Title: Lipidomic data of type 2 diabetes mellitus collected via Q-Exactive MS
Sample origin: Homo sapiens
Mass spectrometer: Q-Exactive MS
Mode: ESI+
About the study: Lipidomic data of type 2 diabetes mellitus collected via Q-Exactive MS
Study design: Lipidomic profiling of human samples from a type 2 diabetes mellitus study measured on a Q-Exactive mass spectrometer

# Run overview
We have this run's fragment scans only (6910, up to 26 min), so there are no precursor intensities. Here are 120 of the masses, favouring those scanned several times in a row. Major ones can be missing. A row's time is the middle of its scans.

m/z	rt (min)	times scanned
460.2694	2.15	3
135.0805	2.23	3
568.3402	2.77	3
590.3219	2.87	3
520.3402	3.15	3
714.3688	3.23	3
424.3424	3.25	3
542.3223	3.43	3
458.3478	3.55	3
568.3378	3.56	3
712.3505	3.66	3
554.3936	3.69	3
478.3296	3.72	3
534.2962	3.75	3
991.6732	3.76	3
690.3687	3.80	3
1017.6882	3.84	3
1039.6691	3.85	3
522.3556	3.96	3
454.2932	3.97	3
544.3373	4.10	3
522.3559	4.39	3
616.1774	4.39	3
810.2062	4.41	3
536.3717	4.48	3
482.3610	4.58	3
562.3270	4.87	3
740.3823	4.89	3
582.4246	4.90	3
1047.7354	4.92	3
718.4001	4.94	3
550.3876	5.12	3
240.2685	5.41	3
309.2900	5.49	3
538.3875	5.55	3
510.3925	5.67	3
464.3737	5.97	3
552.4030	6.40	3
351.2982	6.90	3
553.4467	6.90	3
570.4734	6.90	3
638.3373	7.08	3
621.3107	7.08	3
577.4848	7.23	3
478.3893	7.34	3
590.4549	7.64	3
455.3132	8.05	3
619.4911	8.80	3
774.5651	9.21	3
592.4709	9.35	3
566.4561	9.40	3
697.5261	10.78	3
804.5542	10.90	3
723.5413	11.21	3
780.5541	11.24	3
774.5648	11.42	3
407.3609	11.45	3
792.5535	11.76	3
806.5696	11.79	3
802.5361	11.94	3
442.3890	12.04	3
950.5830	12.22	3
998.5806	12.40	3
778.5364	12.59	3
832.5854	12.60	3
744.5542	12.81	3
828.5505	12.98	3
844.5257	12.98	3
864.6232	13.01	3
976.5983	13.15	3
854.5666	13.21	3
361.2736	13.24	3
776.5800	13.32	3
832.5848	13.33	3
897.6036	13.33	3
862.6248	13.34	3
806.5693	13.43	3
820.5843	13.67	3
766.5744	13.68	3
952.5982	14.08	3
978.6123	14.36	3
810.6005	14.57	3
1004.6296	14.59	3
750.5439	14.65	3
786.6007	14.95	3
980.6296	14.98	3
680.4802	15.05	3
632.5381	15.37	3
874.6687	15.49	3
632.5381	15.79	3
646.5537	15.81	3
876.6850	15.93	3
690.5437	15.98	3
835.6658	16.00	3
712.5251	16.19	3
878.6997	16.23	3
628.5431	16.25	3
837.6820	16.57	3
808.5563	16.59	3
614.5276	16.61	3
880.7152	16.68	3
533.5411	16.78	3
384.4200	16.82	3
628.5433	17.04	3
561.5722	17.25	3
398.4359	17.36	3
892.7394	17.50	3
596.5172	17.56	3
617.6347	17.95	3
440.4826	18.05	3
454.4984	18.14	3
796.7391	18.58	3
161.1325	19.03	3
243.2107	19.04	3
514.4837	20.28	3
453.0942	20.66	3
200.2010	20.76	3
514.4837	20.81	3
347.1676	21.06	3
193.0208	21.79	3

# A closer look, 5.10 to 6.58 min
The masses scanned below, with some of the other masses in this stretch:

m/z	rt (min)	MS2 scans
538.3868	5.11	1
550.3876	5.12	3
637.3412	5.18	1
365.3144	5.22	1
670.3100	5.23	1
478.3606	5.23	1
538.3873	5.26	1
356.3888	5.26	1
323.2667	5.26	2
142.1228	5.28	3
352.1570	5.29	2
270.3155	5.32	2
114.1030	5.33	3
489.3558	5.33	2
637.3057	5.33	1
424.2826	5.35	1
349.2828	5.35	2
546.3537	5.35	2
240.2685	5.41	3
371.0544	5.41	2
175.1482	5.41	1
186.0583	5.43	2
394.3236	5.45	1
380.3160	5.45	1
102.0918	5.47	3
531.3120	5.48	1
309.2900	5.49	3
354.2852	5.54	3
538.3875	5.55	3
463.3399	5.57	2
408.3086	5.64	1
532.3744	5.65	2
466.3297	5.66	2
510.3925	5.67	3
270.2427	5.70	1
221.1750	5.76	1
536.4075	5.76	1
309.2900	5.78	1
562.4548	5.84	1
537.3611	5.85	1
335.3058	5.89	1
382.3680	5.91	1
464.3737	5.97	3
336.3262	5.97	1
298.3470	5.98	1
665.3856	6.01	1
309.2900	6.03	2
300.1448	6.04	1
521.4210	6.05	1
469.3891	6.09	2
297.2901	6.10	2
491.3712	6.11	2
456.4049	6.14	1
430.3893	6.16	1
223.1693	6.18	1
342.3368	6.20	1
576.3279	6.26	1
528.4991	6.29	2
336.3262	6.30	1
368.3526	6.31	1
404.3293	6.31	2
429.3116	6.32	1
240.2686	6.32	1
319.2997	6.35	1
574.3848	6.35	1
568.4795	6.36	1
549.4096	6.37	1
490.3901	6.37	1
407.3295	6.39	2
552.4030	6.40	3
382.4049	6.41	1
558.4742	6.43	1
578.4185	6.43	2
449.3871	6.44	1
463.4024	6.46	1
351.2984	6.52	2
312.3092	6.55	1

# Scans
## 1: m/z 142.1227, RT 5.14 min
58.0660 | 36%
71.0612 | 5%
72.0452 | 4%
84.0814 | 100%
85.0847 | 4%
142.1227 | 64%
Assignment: Likely formula C8H15NO ([M+H]+, ion C8H16NO+).
Peak assignments:
58.0660: C3H8N+ loss of C5H8O
84.0814: C5H10N+ loss of C3H6O
142.1227: precursor

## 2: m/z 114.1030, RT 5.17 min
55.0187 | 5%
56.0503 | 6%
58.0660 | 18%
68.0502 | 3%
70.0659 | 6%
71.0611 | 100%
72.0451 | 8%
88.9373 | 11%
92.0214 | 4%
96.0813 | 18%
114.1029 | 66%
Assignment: Likely formula C5H11N3 ([M+H]+, ion C5H12N3+).
Peak assignments:
56.0503: C3H6N+ loss of C2H6N2
58.0660: C3H8N+ loss of C2H4N2
70.0659: C4H8N+ loss of CH4N2
71.0611: C3H7N2+ loss of C2H5N
114.1029: precursor

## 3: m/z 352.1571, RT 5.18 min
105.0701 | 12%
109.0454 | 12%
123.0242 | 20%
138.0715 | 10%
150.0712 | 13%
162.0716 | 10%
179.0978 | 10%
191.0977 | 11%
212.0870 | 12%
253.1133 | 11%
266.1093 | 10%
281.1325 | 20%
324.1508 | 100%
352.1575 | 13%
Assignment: Fragments with one fitting formula: 105.0701 C8H9+. No confident formula. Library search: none.

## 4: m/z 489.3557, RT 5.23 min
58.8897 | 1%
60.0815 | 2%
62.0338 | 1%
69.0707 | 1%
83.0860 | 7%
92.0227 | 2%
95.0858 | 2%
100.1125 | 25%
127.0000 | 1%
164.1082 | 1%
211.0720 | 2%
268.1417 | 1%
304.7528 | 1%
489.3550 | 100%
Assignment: Composition C28H50NaO5+; not identified further. This ion alone may not settle the call.

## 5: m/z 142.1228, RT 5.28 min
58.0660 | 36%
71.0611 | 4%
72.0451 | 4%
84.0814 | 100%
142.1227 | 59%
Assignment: Likely formula C8H15NO ([M+H]+, ion C8H16NO+).
Peak assignments:
58.0660: C3H8N+ loss of C5H8O
72.0451: C3H6NO+ loss of C5H10
84.0814: C5H10N+ loss of C3H6O
142.1227: precursor

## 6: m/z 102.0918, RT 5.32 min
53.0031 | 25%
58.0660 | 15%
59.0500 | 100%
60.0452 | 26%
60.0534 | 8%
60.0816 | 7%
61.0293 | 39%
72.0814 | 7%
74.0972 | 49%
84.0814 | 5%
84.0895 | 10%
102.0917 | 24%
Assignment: Best ion formula, uncertain: C5H12NO+.
Peak assignments:
58.0660: C3H8N+ loss of C2H4O
59.0500: C3H7O+ loss of C2H5N
60.0452: C2H6NO+ loss of C3H6
60.0816: C3H10N+ loss of C2H2O
72.0814: C4H10N+ loss of CH2O
74.0972: C4H12N+ loss of CO
84.0814: C5H10N+ loss of H2O
102.0917: precursor

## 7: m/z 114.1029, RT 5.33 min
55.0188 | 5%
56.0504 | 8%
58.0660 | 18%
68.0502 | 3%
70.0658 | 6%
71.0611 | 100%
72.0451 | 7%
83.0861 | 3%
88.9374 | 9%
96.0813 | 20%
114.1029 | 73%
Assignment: Likely formula C5H11N3 ([M+H]+, ion C5H12N3+).
Peak assignments:
56.0504: C3H6N+ loss of C2H6N2
58.0660: C3H8N+ loss of C2H4N2
70.0658: C4H8N+ loss of CH4N2
71.0611: C3H7N2+ loss of C2H5N
114.1029: precursor

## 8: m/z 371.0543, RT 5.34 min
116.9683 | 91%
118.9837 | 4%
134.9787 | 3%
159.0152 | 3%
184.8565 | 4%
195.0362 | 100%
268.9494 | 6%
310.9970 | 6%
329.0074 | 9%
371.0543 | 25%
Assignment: Reads as metal adduct ion.

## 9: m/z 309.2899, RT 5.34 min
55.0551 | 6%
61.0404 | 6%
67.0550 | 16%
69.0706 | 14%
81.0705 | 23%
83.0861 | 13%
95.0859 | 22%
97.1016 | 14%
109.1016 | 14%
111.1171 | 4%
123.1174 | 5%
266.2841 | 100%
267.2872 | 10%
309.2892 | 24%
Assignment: Composition C19H37N2O+; not identified further.
Peak assignments:
55.0551: C4H7+
67.0550: C5H7+
69.0706: C5H9+
81.0705: C6H9+
83.0861: C6H11+
95.0859: C7H11+
97.1016: C7H13+
109.1016: C8H13+
111.1171: C8H15+
123.1174: C9H15+
309.2892: precursor

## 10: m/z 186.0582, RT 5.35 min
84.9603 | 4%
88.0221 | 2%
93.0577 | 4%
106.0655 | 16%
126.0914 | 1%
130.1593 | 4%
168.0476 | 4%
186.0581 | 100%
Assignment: Best ion formula, uncertain: C8H12NO2S+.
Peak assignments:
88.0221: C3H6NS+ loss of C5H6O2
93.0577: C6H7N+•
106.0655: C7H8N+ loss of CH4O2S
126.0914: C7H12NO+ loss of COS
168.0476: C8H10NOS+ loss of H2O
186.0581: precursor

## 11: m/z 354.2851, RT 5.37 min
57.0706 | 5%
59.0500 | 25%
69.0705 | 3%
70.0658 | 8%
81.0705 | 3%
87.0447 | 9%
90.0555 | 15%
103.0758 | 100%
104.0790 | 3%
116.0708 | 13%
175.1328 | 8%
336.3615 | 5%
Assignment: Likely formula C17H36O6 ([M+NH4]+, ion C17H40NO6+).
Structure candidates for C17H36O6 [M+NH4]+, most likely first:
CCCCOCCOCCOCOCCOCCOCCCC (0.48)
CC(C)COCCOCCOCOCCOCCOCC(C)C (0.05)
other (0.47)
Peak assignments:
57.0706: C4H9+
59.0500: C3H7O+
87.0447: C4H7O2+
103.0758: C5H11O2+
175.1328: C9H19O3+

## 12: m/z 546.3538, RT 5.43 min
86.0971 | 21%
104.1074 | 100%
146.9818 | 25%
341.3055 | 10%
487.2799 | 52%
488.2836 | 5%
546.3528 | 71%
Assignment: Likely formula C26H54NO7P ([M+Na]+, ion C26H54NNaO7P+). Likely class: Glycerophospholipids.
Peak assignments:
86.0971: C5H12N+
104.1074: C5H14NO+
146.9818: C2H5NaO4P+
341.3055: C21H41O3+
487.2799: C23H45NaO7P+ loss of C3H9N
546.3528: precursor

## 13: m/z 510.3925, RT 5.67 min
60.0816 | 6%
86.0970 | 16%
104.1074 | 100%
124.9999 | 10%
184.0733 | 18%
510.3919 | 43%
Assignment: Lipid LPC O-18:0 (C26H56NO6P, [M+H]+), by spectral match.
Peak assignments:
60.0816: C3H10N+
86.0970: C5H12N+
104.1074: C5H14NO+
124.9999: C2H6O4P+
184.0733: C5H15NO4P+
510.3919: precursor

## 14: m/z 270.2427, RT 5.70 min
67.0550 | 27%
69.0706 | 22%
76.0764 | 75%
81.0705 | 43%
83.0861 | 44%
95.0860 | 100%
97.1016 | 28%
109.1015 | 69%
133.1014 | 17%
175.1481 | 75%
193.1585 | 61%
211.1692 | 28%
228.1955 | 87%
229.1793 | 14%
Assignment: Composition C16H32NO2+; not identified further.
Peak assignments:
67.0550: C5H7+
69.0706: C5H9+
76.0764: C3H10NO+
81.0705: C6H9+
83.0861: C6H11+
95.0860: C7H11+
97.1016: C7H13+
109.1015: C8H13+
133.1014: C10H13+
175.1481: C13H19+
193.1585: C13H21O+
211.1692: C13H23O2+ loss of C3H9N

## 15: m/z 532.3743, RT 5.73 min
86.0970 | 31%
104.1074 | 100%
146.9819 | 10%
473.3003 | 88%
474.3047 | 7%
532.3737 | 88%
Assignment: Appears at about the same time as scan 13, and together they fit one molecule, C26H56NO6P, as [M+H]+ there and [M+Na]+ here. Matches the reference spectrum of LPC O-18:0: C26H56NO6P, ion [M+Na]+.
Peak assignments:
86.0970: C5H12N+
104.1074: C5H14NO+
146.9819: C2H5NaO4P+
532.3737: precursor

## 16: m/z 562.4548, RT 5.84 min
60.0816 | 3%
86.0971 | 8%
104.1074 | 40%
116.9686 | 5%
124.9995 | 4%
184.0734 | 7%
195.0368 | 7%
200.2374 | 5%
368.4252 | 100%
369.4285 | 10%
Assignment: Fragments with one fitting formula: 104.1074 C5H14NO+, 86.0971 C5H12N+. No confident formula. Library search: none.

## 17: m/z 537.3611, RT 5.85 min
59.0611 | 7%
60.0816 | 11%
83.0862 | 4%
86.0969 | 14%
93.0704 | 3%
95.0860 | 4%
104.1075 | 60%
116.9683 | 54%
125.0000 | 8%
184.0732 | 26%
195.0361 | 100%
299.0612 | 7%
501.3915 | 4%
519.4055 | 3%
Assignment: Fragments with one fitting formula: 104.1075 C5H14NO+, 86.0969 C5H12N+, 60.0816 C3H10N+, 59.0611 C2H7N2+. No confident formula. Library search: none.

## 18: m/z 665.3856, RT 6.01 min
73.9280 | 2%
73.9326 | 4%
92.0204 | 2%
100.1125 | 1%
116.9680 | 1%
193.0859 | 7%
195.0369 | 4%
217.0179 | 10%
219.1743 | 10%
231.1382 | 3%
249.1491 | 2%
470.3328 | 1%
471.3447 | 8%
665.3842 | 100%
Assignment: [M+Na]+ of C38H58O6S; best candidate, uncertain: Antioxidant 1035, CC(C)(C)c1cc(CCC(=O)OCCSCCOC(=O)CCc2cc(C(C)(C)C)c(O)c(C(C)(C)C)c2)cc(C(C)(C)C)c1O. This ion alone may not settle the call.
Peak assignments:
193.0859: C11H13O3+
217.0179: C8H9O5S+
219.1743: C15H23O+
231.1382: C15H19O2+
249.1491: C15H21O3+
471.3447: C28H48NaO4+
665.3842: precursor

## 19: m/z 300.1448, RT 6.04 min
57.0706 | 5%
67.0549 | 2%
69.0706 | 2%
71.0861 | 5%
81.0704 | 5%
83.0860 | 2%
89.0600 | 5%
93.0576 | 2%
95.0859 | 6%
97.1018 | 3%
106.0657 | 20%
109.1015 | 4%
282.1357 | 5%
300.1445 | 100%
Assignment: Best formula C14H21NO6 as [M+H]+; not identified further.
Peak assignments:
57.0706: C4H9+
67.0549: C5H7+
69.0706: C5H9+
71.0861: C5H11+
81.0704: C6H9+
83.0860: C6H11+
89.0600: C4H9O2+
93.0576: C6H7N+•
95.0859: C7H11+
97.1018: C7H13+
106.0657: C7H8N+
109.1015: C8H13+
282.1357: C14H20NO5+ loss of H2O
300.1445: precursor

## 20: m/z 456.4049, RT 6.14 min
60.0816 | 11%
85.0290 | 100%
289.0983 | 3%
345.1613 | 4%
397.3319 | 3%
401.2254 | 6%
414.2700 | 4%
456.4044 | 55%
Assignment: Fragments are those of a acylcarnitine. Mass fits CAR 20:0, C27H53NO4, as [M+H]+.
Peak assignments:
60.0816: C3H10N+
85.0290: C4H5O2+
456.4044: precursor

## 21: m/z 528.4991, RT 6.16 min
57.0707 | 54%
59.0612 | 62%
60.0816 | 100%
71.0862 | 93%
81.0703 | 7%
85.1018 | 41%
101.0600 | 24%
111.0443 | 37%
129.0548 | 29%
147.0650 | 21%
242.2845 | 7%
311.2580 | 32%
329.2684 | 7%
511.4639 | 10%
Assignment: Composition C32H66NO4+; not identified further.
Peak assignments:
57.0707: C4H9+
71.0862: C5H11+
81.0703: C6H9+
85.1018: C6H13+
101.0600: C5H9O2+
111.0443: C6H7O2+
129.0548: C6H9O3+
147.0650: C6H11O4+
242.2845: C16H36N+

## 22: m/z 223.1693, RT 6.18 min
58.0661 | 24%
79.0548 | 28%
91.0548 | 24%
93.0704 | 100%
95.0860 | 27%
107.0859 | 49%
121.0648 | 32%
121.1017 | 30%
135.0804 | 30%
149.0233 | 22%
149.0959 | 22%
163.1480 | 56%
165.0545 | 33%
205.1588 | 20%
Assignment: Composition C14H23O2+; not identified further.
Peak assignments:
79.0548: C6H7+
91.0548: C7H7+
93.0704: C7H9+
95.0860: C7H11+
107.0859: C8H11+
121.0648: C8H9O+
121.1017: C9H13+
135.0804: C9H11O+ loss of C5H12O
149.0959: C10H13O+ loss of C4H10O
163.1480: C12H19+ loss of C2H4O2
205.1588: C14H21O+ loss of H2O

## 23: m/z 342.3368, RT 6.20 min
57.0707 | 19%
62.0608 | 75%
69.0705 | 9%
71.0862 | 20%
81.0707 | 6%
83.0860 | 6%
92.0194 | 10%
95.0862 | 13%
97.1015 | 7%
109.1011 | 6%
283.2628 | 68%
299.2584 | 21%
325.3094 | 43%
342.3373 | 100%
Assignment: N-acylethanolamine; NAE 19:0; C21H43NO2; [M+H]+.
Peak assignments:
57.0707: C4H9+
62.0608: C2H8NO+
69.0705: C5H9+
71.0862: C5H11+
81.0707: C6H9+
83.0860: C6H11+
95.0862: C7H11+
97.1015: C7H13+
109.1011: C8H13+
342.3373: precursor

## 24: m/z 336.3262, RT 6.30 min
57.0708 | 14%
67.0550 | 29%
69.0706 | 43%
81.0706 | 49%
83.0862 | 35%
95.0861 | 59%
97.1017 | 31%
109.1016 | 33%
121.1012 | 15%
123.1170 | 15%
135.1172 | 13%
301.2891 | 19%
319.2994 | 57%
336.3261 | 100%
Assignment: A weak lead: FA 22:2 amide, C22H41NO, [M+H]+.
Peak assignments:
57.0708: C4H9+
67.0550: C5H7+
69.0706: C5H9+
81.0706: C6H9+
83.0862: C6H11+
95.0861: C7H11+
97.1017: C7H13+
109.1016: C8H13+
121.1012: C9H13+
123.1170: C9H15+
135.1172: C10H15+
301.2891: C22H37+ loss of H2O + NH3
336.3261: precursor

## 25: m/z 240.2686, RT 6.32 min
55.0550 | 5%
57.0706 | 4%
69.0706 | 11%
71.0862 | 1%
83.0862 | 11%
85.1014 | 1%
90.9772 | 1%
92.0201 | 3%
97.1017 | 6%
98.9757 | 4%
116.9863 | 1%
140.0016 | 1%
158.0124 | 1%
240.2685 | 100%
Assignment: Composition C16H34N+; not identified further.
Peak assignments:
55.0550: C4H7+
57.0706: C4H9+
69.0706: C5H9+
71.0862: C5H11+
83.0862: C6H11+
85.1014: C6H13+
97.1017: C7H13+
240.2685: precursor

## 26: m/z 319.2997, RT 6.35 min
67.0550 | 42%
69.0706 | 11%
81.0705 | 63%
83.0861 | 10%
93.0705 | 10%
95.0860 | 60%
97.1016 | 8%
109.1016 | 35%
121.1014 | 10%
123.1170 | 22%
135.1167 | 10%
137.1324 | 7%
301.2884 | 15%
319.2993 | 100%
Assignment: Comes out with scan 24, and the two masses fit one molecule, C22H41NO, as [M+H]+ there and [M+H-NH3]+ here. So this ion is probably C22H39O+.
Peak assignments:
67.0550: C5H7+
69.0706: C5H9+
81.0705: C6H9+
83.0861: C6H11+
93.0705: C7H9+
95.0860: C7H11+
97.1016: C7H13+
109.1016: C8H13+
121.1014: C9H13+
123.1170: C9H15+
135.1167: C10H15+
137.1324: C10H17+
319.2993: precursor

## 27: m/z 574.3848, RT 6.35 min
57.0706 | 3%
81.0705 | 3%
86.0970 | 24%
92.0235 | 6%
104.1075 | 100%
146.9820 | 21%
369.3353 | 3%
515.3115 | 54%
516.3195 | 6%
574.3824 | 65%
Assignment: LPC 20:0, C28H58NO7P, [M+Na]+ (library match).
Peak assignments:
57.0706: C4H9+
86.0970: C5H12N+
104.1075: C5H14NO+
146.9820: C2H5NaO4P+
515.3115: C25H49NaO7P+ loss of C3H9N
574.3824: precursor

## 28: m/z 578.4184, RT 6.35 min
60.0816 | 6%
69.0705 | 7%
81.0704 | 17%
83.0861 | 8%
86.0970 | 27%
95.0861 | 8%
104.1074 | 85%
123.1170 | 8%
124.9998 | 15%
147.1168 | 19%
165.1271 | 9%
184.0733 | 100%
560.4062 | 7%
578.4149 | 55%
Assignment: [M+H]+ of LPC 22:1, C30H60NO7P (rule-based lipid annotation).
Peak assignments:
60.0816: C3H10N+
69.0705: C5H9+
81.0704: C6H9+
83.0861: C6H11+
86.0970: C5H12N+
95.0861: C7H11+
104.1074: C5H14NO+
123.1170: C9H15+
124.9998: C2H6O4P+
147.1168: C11H15+
165.1271: C11H17O+
184.0733: C5H15NO4P+
578.4149: precursor

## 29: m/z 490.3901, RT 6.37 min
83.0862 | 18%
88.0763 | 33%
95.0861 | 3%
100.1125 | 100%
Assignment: Composition C30H52NO4+; not identified further.
Peak assignments:
83.0862: C6H11+
88.0763: C4H10NO+
100.1125: C6H14N+

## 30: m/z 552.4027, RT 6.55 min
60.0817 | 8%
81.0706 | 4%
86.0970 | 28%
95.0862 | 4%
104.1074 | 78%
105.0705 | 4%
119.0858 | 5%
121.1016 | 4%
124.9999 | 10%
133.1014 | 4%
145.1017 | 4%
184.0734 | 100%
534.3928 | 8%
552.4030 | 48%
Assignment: This mass peaks at the same time as that of scan 27, and together they fit one molecule, C28H58NO7P, as [M+Na]+ there and [M+H]+ here. Fragments are those of a lysophosphatidylcholine. Mass fits LPC 20:0, C28H58NO7P, as [M+H]+.
Peak assignments:
60.0817: C3H10N+
81.0706: C6H9+
86.0970: C5H12N+
95.0862: C7H11+
104.1074: C5H14NO+
119.0858: C9H11+
124.9999: C2H6O4P+
145.1017: C11H13+
184.0734: C5H15NO4P+
534.3928: C28H57NO6P+ loss of H2O
552.4030: precursor

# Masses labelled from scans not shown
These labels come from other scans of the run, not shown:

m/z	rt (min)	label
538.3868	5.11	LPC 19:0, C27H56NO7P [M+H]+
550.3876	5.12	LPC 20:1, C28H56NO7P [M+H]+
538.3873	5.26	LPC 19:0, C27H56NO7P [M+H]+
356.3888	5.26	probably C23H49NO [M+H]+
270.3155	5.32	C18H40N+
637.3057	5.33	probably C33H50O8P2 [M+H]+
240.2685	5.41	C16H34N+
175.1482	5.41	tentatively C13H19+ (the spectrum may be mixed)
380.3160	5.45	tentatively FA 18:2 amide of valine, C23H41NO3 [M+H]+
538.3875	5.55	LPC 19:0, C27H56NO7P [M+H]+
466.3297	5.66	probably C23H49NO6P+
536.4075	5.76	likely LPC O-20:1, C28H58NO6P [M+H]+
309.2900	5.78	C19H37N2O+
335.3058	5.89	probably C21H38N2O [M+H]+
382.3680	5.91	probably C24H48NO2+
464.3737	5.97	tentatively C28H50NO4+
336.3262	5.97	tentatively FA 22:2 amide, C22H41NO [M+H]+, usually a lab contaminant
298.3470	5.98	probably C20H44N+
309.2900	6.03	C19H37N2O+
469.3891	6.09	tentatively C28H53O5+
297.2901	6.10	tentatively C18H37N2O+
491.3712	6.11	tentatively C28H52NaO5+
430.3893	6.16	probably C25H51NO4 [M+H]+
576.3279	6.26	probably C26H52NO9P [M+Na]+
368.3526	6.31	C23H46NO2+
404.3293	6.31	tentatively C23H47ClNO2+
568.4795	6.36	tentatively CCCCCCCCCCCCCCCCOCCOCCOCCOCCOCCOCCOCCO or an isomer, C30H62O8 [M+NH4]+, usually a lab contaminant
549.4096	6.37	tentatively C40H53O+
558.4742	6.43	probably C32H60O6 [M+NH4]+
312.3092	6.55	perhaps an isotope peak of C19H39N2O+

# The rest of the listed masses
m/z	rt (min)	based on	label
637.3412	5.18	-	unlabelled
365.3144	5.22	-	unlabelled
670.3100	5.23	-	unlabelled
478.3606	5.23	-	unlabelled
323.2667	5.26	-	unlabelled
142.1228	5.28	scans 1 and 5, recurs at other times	probably C8H15NO [M+H]+ (perhaps background, or a peak's tail)
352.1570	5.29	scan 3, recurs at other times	unlabelled (perhaps background, or a peak's tail)
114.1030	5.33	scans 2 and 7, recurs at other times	probably C5H11N3 [M+H]+ (perhaps background, or a peak's tail)
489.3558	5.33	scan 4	probably C28H50NaO5+
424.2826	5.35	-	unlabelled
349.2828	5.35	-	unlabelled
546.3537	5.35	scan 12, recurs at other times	probably C26H54NO7P [M+Na]+ (perhaps background, or a peak's tail)
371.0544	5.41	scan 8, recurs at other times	probably a metal adduct ion (perhaps background, or a peak's tail)
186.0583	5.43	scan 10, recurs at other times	tentatively C8H12NO2S+ (perhaps background, or a peak's tail)
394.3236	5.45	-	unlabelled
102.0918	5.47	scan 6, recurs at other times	tentatively C5H12NO+ (perhaps background, or a peak's tail)
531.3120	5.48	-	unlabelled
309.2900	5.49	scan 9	C19H37N2O+
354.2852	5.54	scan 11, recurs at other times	probably C17H36O6 [M+NH4]+ (perhaps background, or a peak's tail)
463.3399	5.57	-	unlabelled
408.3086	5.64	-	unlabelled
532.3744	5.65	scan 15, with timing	probably [M+Na]+ of the molecule that gives 510.3925 (putatively LPC O-18:0)
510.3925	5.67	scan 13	putatively LPC O-18:0, C26H56NO6P [M+H]+
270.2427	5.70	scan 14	C16H32NO2+
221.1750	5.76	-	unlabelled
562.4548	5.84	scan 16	unlabelled
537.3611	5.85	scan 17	unlabelled
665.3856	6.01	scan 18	tentatively Antioxidant 1035, C38H58O6S [M+Na]+, usually a lab contaminant
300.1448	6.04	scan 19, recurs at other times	probably C14H21NO6 [M+H]+ (perhaps background, or a peak's tail)
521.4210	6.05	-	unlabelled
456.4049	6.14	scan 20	CAR 20:0, C27H53NO4 [M+H]+
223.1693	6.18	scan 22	C14H23O2+
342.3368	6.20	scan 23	NAE 19:0, C21H43NO2 [M+H]+
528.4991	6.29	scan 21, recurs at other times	C32H66NO4+ (perhaps background, or a peak's tail)
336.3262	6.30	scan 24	tentatively FA 22:2 amide, C22H41NO [M+H]+, usually a lab contaminant
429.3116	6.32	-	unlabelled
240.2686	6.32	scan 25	C16H34N+
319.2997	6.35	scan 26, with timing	probably [M+H-NH3]+ of the molecule that gives 336.3262 (tentatively FA 22:2 amide), usually a lab contaminant
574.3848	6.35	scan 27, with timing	probably [M+Na]+ of the molecule that gives 552.4030 (LPC 20:0)
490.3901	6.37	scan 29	C30H52NO4+
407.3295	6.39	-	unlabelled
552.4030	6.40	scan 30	LPC 20:0, C28H58NO7P [M+H]+
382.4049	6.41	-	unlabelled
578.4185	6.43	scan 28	LPC 22:1, C30H60NO7P [M+H]+
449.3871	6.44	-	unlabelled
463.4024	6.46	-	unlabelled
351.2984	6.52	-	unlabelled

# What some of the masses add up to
- At 5.67 min, 2 masses probably come from one molecule, putatively LPC O-18:0 (C26H56NO6P): 510.3925 [M+H]+ and 532.3744 [M+Na]+.
- At 6.30 min, 2 masses probably come from one molecule, tentatively FA 22:2 amide (C22H41NO), usually a lab contaminant: 336.3262 [M+H]+ and 319.2997 [M+H-NH3]+.
- At 6.40 min, 2 masses probably come from one molecule, LPC 20:0 (C28H58NO7P): 552.4030 [M+H]+ and 574.3848 [M+Na]+.